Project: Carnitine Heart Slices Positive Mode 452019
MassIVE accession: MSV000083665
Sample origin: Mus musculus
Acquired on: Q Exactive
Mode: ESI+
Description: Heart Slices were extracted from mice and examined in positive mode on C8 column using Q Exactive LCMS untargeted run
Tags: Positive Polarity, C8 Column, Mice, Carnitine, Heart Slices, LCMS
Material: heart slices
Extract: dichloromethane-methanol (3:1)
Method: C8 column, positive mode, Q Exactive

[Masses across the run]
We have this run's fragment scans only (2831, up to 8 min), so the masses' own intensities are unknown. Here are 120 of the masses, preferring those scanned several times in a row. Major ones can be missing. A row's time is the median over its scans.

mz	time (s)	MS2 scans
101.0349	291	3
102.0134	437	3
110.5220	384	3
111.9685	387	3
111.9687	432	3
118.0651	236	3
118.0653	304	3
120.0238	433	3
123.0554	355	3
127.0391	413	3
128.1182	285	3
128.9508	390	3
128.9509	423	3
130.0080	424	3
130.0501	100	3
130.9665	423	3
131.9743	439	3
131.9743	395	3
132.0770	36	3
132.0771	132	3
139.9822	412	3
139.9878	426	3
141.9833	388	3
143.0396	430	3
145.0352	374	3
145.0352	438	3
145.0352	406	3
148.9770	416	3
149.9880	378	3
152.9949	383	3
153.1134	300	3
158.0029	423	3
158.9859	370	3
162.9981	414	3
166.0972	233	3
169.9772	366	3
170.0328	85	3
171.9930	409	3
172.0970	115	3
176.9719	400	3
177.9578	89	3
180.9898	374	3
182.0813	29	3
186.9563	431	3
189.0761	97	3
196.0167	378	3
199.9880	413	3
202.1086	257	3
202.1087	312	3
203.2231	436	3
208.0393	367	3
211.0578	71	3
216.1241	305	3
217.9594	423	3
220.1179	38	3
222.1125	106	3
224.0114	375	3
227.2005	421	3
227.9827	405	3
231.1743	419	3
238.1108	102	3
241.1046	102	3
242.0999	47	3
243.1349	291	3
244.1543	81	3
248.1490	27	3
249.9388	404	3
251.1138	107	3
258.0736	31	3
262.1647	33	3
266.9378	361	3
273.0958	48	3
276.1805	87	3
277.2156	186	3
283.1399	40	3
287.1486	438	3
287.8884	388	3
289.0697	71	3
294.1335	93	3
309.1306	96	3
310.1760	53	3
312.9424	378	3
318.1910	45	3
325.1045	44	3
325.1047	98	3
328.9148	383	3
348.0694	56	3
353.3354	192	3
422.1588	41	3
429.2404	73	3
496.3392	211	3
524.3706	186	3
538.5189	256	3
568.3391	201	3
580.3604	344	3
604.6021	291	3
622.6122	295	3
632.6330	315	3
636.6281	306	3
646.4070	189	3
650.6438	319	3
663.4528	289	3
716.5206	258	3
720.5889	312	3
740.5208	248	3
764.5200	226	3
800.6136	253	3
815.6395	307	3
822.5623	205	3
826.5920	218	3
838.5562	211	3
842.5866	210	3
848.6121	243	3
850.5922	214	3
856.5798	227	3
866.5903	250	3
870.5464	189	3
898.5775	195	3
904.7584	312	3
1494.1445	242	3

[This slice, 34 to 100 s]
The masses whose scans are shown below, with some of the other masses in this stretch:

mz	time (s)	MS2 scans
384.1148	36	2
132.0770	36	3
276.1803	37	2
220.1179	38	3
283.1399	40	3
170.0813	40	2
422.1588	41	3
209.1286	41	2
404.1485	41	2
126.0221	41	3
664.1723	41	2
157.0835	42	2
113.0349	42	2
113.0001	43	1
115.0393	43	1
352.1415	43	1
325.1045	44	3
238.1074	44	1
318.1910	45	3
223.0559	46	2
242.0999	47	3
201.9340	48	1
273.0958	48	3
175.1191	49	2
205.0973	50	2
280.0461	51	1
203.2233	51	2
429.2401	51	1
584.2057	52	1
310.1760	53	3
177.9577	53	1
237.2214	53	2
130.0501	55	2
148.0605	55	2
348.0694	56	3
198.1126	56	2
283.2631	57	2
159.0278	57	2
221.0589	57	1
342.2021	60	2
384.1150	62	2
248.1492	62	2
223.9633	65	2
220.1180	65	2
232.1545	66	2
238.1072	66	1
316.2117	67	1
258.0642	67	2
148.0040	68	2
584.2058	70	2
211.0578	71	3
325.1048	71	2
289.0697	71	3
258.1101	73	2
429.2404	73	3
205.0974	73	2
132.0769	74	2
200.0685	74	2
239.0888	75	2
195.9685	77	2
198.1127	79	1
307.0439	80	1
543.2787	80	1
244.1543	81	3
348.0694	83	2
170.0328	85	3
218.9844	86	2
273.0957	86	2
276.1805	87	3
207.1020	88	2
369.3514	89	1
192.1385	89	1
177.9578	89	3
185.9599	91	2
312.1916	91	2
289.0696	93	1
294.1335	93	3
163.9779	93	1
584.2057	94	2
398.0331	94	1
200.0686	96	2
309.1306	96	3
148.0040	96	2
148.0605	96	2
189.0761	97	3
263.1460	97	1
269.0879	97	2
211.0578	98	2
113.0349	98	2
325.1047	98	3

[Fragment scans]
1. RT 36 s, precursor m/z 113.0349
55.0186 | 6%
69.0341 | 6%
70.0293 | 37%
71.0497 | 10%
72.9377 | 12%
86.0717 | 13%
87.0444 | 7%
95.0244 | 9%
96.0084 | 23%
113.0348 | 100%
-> [M+H]+ of C4H4N2O2, probably Uracil, O=c1cc[nH]c(=O)[nH]1. Likely class: Diazines.
Possible structures for C4H4N2O2 [M+H]+ (probability): 0.77 Uracil, O=c1cc[nH]c(=O)[nH]1 | 0.23 none of these
Annotated peaks: 113.0348 = C4H5N2O2+ (precursor) | 96.0084 = C4H2NO2+ | 95.0244 = C4H3N2O+ | 70.0293 = C3H4NO+ | 55.0186 = C3H3O+

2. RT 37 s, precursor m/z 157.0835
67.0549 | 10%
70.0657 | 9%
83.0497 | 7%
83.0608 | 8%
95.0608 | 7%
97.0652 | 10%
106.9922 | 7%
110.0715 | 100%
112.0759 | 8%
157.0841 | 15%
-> Tentative composition C6H14NaO3+. This spectrum alone may not be enough to confirm it.
Annotated peaks: 157.0841 = C6H14NaO3+ (precursor) | 97.0652 = C6H9O+ | 83.0497 = C5H7O+ | 67.0549 = C5H7+

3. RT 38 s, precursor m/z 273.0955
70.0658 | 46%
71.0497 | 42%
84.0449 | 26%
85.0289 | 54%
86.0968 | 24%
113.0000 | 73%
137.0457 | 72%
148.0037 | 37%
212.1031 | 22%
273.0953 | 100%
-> Small ions: 86.0968 C5H12N+, 85.0289 C4H5O2+, 84.0449 C4H6NO+, 71.0497 C4H7O+, 70.0658 C4H8N+. Often a marker: 86.0968 (leucine or isoleucine immonium), 84.0449 (glutamate or glutamine fragment), 70.0658 (proline immonium); isomers are possible.

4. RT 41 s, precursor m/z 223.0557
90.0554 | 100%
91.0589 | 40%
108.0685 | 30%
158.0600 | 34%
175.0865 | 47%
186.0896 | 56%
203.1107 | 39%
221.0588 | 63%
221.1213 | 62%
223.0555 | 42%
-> Small ions: 90.0554 C3H8NO2+.

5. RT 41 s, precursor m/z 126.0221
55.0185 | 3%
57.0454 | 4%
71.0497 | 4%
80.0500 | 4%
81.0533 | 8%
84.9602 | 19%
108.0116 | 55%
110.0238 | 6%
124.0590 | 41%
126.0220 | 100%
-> C2H7NO3S, seen as [M+H]+; assigned to Taurine, NCCS(=O)(=O)O.

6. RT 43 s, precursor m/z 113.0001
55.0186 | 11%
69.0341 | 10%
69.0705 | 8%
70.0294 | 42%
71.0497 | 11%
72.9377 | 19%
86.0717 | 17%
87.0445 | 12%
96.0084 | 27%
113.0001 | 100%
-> No confident match or formula.

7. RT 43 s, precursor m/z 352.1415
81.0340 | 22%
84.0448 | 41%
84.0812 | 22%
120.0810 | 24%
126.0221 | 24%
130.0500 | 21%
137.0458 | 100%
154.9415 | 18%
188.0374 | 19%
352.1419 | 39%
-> Small ions: 130.0500 C5H8NO3+, 120.0810 C8H10N+, 84.0812 C5H10N+, 84.0448 C4H6NO+, 81.0340 C5H5O+. Often a marker: 120.0810 (phenylalanine immonium), 84.0812 (lysine or pipecolate immonium), 84.0448 (glutamate or glutamine fragment); isomers are possible.

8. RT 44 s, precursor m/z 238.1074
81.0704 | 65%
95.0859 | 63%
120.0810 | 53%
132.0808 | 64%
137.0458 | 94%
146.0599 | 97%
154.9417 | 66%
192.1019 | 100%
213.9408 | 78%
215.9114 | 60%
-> Tentative composition C12H16NO4+.
Annotated peaks: 192.1019 = C11H14NO2+ | 95.0859 = C7H11+ | 81.0704 = C6H9+

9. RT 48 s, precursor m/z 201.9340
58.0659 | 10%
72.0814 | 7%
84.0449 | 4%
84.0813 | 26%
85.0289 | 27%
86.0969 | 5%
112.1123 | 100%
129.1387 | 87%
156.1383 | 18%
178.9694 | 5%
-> No confident match or formula.

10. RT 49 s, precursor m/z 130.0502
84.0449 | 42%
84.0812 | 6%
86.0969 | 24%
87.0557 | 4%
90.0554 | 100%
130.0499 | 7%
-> Ion formula C5H8NO3+; adduct and structure open. Likely class: Carboxylic acids and derivatives.
Annotated peaks: 130.0499 = C5H8NO3+ (precursor) | 84.0449 = C4H6NO+

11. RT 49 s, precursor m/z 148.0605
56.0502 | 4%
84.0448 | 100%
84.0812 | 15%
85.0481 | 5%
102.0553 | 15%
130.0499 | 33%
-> glutamic acid, C5H9NO4, [M+H]+, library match (level 2). SMILES O=C(O)C(N)CCC(=O)O. Class: Carboxylic acids and derivatives.
Annotated peaks: 130.0499 = C5H8NO3+ | 102.0553 = C4H8NO2+ | 84.0448 = C4H6NO+ | 56.0502 = C3H6N+

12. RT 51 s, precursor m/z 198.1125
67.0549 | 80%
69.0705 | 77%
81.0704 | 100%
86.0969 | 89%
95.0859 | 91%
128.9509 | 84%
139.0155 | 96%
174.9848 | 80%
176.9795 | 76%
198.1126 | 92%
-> Tentative composition C10H16NO3+.
Annotated peaks: 198.1126 = C10H16NO3+ (precursor) | 95.0859 = C7H11+ | 81.0704 = C6H9+ | 69.0705 = C5H9+ | 67.0549 = C5H7+

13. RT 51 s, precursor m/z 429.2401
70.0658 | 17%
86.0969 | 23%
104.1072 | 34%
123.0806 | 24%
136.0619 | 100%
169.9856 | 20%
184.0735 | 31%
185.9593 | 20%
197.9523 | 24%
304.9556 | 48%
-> Small ions: 104.1072 C5H14NO+, 86.0969 C5H12N+, 70.0658 C4H8N+. Often a marker: 104.1072 (choline), 70.0658 (proline immonium); isomers are possible.

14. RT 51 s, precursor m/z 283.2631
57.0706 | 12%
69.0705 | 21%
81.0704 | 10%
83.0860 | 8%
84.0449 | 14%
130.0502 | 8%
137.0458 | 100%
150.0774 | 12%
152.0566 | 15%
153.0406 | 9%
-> Ion formula C18H35O2+; adduct and structure open. Much of the strong signal is not assigned to this ion.

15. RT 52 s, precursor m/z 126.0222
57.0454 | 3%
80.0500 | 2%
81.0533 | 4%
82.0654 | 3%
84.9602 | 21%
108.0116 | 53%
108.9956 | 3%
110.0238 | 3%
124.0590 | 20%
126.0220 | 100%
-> C2H7NO3S, seen as [M+H]+; assigned to Taurine, NCCS(=O)(=O)O. Likely class: Organic sulfonic acids and derivatives.
Possible structures for C2H7NO3S [M+H]+ (probability): 0.92 Taurine, NCCS(=O)(=O)O | 0.08 none of these
Annotated peaks: 126.0220 = C2H8NO3S+ (precursor) | 108.9956 = C2H5O3S+ | 108.0116 = C2H6NO2S+

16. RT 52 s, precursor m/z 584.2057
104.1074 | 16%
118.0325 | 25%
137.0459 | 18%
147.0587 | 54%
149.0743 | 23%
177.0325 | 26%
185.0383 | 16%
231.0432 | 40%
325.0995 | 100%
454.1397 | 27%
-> C21H38N5O10S2+; most likely C21H37N5O10S2 as [M+H]+. No structure assigned.
Possible structures for C21H37N5O10S2 [M+H]+ (probability): 0.23 CC(C)(CO)C(O)C(=O)NCCC(=O)NCCSSCC(NC(=O)CCC(N)C(=O)O)C(=O)NCC(=O)O (in silico) | 0.77 none of these
Annotated peaks: 454.1397 = C18H24N5O7S+ | 149.0743 = C5H13N2OS+ | 147.0587 = C5H11N2OS+ | 118.0325 = C4H8NOS+ | 104.1074 = C5H14NO+

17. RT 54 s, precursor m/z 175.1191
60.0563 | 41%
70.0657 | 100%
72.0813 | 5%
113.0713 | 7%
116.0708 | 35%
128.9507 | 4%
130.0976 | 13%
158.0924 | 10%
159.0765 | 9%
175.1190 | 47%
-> [M+H]+ of Arginine (C6H14N4O2); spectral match. N=C(N)NCCCC(N)C(=O)O. Compound class: Organic acids and derivatives / Carboxylic acids and derivatives.
Annotated peaks: 175.1190 = C6H15N4O2+ (precursor) | 158.0924 = C6H12N3O2+ | 130.0976 = C5H12N3O+ | 116.0708 = C5H10NO2+ (piece *CCCC(N)C(=O)O) | 72.0813 = C4H10N+ | 70.0657 = C4H8N+

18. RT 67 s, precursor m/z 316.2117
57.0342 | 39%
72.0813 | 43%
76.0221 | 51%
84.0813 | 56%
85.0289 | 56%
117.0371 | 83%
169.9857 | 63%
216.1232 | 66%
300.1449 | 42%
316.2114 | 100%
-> Lipid: CAR 9:1;O (C16H29NO5, [M+H]+).
Annotated peaks: 316.2114 = C16H30NO5+ (precursor) | 216.1232 = C10H18NO4+ | 85.0289 = C4H5O2+ | 84.0813 = C5H10N+ | 72.0813 = C4H10N+ | 57.0342 = C3H5O+

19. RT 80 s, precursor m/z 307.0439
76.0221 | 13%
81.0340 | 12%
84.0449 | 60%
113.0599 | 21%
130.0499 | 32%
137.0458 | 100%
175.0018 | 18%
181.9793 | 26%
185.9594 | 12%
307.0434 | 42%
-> Mass differences fit C5H8O4 to 175.0018. Small ions: 130.0499 C5H8NO3+, 113.0599 C6H9O2+, 84.0449 C4H6NO+, 81.0340 C5H5O+. Often a marker: 84.0449 (glutamate or glutamine fragment); isomers are possible. Ranked ion formulas (unconfirmed): C8H12N4O7P+ 0.11.

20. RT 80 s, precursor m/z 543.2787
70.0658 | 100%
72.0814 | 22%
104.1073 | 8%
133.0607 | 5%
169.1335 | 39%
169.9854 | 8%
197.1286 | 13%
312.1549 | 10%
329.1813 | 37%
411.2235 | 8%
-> C23H39N6O9+; most likely C23H38N6O9 as [M+H]+. No structure assigned. Likely class: Polypeptides.
Possible structures for C23H38N6O9 [M+H]+ (probability): 0.20 CC(C)C(N)C(=O)NC(CC(=O)O)C(=O)N1CCCC1C(=O)NC(C(=O)NC(CC(N)=O)C(=O)O)C(C)C (in silico) | 0.80 none of these
Annotated peaks: 411.2235 = C19H31N4O6+ | 197.1286 = C10H17N2O2+ | 169.1335 = C9H17N2O+ | 133.0607 = C4H9N2O3+ | 104.1073 = C5H14NO+ | 72.0814 = C4H10N+ | 70.0658 = C4H8N+

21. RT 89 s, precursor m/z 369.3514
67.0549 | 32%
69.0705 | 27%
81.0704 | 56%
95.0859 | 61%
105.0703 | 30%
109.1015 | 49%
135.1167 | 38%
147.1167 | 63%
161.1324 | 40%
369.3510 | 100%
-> Small ions: 161.1324 C12H17+, 147.1167 C11H15+, 135.1167 C10H15+, 109.1015 C8H13+, 105.0703 C8H9+, 95.0859 C7H11+, 81.0704 C6H9+, 69.0705 C5H9+, 67.0549 C5H7+.

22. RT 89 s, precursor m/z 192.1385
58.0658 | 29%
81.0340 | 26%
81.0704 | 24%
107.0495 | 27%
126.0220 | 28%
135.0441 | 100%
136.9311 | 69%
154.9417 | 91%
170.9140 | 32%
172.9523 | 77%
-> Tentative composition C12H18NO+. This spectrum alone may not be enough to confirm it. Much of the strong signal is not assigned to this ion.

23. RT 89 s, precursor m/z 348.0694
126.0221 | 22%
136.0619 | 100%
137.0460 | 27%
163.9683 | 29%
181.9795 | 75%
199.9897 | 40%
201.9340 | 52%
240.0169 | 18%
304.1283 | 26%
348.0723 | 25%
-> Ion formula C10H15N5O7P+; adduct and structure open. A better scan would help confirm this.

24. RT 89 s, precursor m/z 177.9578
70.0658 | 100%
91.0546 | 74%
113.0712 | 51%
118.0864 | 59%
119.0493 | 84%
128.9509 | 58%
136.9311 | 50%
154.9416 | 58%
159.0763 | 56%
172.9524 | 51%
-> Not annotated.

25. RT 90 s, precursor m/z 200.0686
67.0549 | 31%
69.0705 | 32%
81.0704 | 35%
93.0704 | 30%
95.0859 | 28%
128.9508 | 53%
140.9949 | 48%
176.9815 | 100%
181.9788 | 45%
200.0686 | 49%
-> Tentative composition C7H15KNO3+. This ion alone may not settle the call.
Annotated peaks: 200.0686 = C7H15KNO3+ (precursor) | 140.9949 = C4H6KO3+ | 95.0859 = C7H11+ | 93.0704 = C7H9+ | 81.0704 = C6H9+ | 69.0705 = C5H9+ | 67.0549 = C5H7+

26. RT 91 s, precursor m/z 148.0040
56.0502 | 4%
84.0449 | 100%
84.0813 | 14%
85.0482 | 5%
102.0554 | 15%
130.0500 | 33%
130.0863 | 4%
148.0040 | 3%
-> Tentative composition C2H7NNaO3S+. This spectrum alone may not be enough to confirm it. Much of the strong signal is not assigned to this ion.

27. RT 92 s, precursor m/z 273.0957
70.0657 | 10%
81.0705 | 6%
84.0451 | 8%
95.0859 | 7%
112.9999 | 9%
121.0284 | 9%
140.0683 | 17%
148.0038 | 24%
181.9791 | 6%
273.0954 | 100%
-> Small ions: 95.0859 C7H11+, 84.0451 C4H6NO+, 81.0705 C6H9+, 70.0657 C4H8N+. Often a marker: 84.0451 (glutamate or glutamine fragment), 70.0657 (proline immonium); isomers are possible.

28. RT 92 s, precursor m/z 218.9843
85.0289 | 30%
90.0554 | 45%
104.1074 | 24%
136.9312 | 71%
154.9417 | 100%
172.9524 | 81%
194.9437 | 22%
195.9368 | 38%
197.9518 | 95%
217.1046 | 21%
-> Likely inorganic or metal-containing ion.

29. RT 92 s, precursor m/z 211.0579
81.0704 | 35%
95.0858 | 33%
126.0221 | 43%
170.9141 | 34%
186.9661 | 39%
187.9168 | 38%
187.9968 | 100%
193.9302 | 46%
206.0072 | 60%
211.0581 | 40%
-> Small ions: 81.0704 C6H9+.

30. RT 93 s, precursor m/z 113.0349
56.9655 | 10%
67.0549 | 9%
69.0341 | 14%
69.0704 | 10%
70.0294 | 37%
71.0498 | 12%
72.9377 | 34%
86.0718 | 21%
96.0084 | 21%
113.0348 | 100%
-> [M+H]+ of C4H4N2O2, probably Uracil, O=c1cc[nH]c(=O)[nH]1.

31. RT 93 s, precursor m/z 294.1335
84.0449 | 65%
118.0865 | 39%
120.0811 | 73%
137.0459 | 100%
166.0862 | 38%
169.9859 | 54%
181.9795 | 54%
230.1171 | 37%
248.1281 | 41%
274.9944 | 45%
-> Tentative composition C15H20NO5+.
Possible structures for C15H19NO5 [M+H]+ (probability): 0.09 6-[(1-carboxy-2-phenylethyl)amino]-6-oxohexanoic acid, O=C(O)CCCCC(=O)NC(Cc1ccccc1)C(=O)O (in silico) | 0.91 none of these
Annotated peaks: 248.1281 = C14H18NO3+ | 230.1171 = C14H16NO2+ | 166.0862 = C9H12NO2+ | 120.0811 = C8H10N+ | 118.0865 = C5H12NO2+ | 84.0449 = C4H6NO+

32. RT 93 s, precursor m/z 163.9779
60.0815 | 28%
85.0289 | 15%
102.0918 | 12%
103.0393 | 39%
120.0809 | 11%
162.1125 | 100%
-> Tentative composition C2H7KNO3S+. This ion alone may not settle the call. Much of the strong signal is not assigned to this ion.

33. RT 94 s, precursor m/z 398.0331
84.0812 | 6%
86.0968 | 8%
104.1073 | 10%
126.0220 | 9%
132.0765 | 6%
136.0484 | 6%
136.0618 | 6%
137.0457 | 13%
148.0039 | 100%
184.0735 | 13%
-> Small ions: 104.1073 C5H14NO+, 86.0968 C5H12N+, 84.0812 C5H10N+.

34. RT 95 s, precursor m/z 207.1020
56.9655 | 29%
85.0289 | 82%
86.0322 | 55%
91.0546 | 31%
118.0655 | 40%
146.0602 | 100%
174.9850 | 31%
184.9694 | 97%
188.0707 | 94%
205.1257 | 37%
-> Small ions: 91.0546 C7H7+, 85.0289 C4H5O2+. Often a marker: 91.0546 (benzyl or tropylium); isomers are possible.

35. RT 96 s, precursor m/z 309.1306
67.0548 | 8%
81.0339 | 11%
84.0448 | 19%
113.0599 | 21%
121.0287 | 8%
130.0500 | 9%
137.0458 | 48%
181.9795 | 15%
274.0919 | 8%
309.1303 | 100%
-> [M+Na]+ of C14H22O6; best candidate, uncertain: C=C(C)C(=O)OCCOCCOCCOC(=O)C(=C)C. This ion alone may not settle the call.
Annotated peaks: 309.1303 = C14H22NaO6+ (precursor) | 137.0458 = C4H9O5+ | 121.0287 = C7H5O2+ | 113.0599 = C6H9O2+ | 81.0339 = C5H5O+ | 67.0548 = C5H7+

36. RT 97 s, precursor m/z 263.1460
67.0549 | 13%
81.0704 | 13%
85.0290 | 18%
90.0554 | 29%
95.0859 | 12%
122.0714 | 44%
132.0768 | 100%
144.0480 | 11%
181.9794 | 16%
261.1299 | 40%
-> [2M+H]+ of C4H9N3O2; best candidate, uncertain: Creatine, CN(CC(=O)O)C(=N)N. This ion alone may not settle the call.
Annotated peaks: 132.0768 = C4H10N3O2+ | 122.0714 = C6H8N3+ | 90.0554 = C3H8NO2+ | 85.0290 = C4H5O2+

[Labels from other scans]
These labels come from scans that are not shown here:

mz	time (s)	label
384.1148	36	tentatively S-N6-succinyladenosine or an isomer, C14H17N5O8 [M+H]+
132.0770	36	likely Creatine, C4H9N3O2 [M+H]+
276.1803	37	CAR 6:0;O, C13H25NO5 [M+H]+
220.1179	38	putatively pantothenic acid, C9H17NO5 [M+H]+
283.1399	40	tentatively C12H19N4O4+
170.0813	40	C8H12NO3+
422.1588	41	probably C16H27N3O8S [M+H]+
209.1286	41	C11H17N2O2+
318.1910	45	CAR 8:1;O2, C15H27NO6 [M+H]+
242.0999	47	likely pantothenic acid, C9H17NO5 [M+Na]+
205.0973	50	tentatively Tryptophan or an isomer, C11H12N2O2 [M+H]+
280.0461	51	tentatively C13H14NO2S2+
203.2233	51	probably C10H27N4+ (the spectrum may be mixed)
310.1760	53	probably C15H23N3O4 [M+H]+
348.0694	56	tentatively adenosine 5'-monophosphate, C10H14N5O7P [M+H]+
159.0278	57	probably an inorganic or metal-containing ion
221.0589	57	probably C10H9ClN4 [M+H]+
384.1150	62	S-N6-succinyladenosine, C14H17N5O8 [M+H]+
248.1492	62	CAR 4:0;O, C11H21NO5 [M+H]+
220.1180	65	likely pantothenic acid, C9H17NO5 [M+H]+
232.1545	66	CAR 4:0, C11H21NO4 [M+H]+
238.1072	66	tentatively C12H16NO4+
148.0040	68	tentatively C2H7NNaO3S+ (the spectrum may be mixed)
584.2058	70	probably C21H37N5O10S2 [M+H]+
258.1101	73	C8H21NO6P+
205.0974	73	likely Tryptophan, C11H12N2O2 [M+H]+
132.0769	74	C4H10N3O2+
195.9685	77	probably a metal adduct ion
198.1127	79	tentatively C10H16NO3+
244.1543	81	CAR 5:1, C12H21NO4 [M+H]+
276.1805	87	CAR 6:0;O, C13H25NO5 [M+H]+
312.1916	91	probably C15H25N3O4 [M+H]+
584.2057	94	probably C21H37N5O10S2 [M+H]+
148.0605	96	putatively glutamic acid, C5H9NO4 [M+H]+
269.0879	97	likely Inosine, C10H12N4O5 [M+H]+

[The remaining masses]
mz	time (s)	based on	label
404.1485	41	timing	probably [M+H-H2O]+ of the molecule that gives 422.1588 (C16H27N3O8S)
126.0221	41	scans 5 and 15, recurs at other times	likely Taurine, C2H7NO3S [M+H]+ (perhaps background, or a peak's tail)
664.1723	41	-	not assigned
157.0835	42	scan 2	tentatively C6H14NaO3+
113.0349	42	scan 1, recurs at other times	likely Uracil, C4H4N2O2 [M+H]+ (perhaps background, or a peak's tail)
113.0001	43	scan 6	not assigned
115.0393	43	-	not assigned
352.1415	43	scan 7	not assigned
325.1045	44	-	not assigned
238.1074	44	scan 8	tentatively C12H16NO4+
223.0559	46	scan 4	not assigned
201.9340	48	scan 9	not assigned
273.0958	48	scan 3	not assigned
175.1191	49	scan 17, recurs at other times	putatively Arginine, C6H14N4O2 [M+H]+ (perhaps background, or a peak's tail)
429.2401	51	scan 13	not assigned
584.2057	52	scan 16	probably C21H37N5O10S2 [M+H]+
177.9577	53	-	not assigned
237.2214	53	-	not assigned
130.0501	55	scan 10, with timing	probably [M+H-H2O]+ of the molecule that gives 148.0605 (putatively glutamic acid)
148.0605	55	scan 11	putatively glutamic acid, C5H9NO4 [M+H]+
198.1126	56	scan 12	tentatively C10H16NO3+
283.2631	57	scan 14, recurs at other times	probably C18H35O2+ (the spectrum may be mixed) (perhaps background, or a peak's tail)
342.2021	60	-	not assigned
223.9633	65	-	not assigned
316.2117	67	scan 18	CAR 9:1;O, C16H29NO5 [M+H]+
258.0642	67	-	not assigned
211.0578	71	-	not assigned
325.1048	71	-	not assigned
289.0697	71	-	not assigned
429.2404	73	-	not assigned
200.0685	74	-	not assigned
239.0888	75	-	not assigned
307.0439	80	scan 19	not assigned
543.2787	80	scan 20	probably C23H38N6O9 [M+H]+
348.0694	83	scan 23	probably C10H15N5O7P+
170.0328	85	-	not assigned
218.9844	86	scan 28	probably an inorganic or metal-containing ion
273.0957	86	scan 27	not assigned
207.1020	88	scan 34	not assigned
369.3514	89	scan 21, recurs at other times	not assigned (perhaps background, or a peak's tail)
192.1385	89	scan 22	tentatively C12H18NO+ (the spectrum may be mixed)
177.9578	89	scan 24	not assigned
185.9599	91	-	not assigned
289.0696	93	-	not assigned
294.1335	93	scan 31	tentatively C15H20NO5+
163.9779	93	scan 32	tentatively C2H7KNO3S+ (the spectrum may be mixed)
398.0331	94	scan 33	not assigned
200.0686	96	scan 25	tentatively C7H15KNO3+
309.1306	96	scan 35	tentatively C=C(C)C(=O)OCCOCCOCCOC(=O)C(=C)C, C14H22O6 [M+Na]+, usually a lab contaminant
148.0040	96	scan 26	tentatively C2H7NNaO3S+ (the spectrum may be mixed)
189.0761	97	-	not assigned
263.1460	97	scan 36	tentatively Creatine, C4H9N3O2 [2M+H]+
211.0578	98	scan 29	not assigned
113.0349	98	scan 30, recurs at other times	likely Uracil, C4H4N2O2 [M+H]+ (perhaps background, or a peak's tail)
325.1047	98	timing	probably [M+K]+ of the molecule that gives 309.1306 (tentatively C=C(C)C(=O)OCCOCCOCCOC(=O)C(=C)C), usually a lab contaminant

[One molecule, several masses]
- At 41 s, 2 masses probably come from one molecule, C16H27N3O8S: 422.1588 [M+H]+ and 404.1485 [M+H-H2O]+.
- At 55 s, 2 masses probably come from one molecule, putatively glutamic acid (C5H9NO4): 148.0605 [M+H]+ and 130.0501 [M+H-H2O]+.
- At 96 s, 2 masses probably come from one molecule, tentatively C=C(C)C(=O)OCCOCCOCCOC(=O)C(=C)C (C14H22O6), usually a lab contaminant: 309.1306 [M+Na]+ and 325.1047 [M+K]+.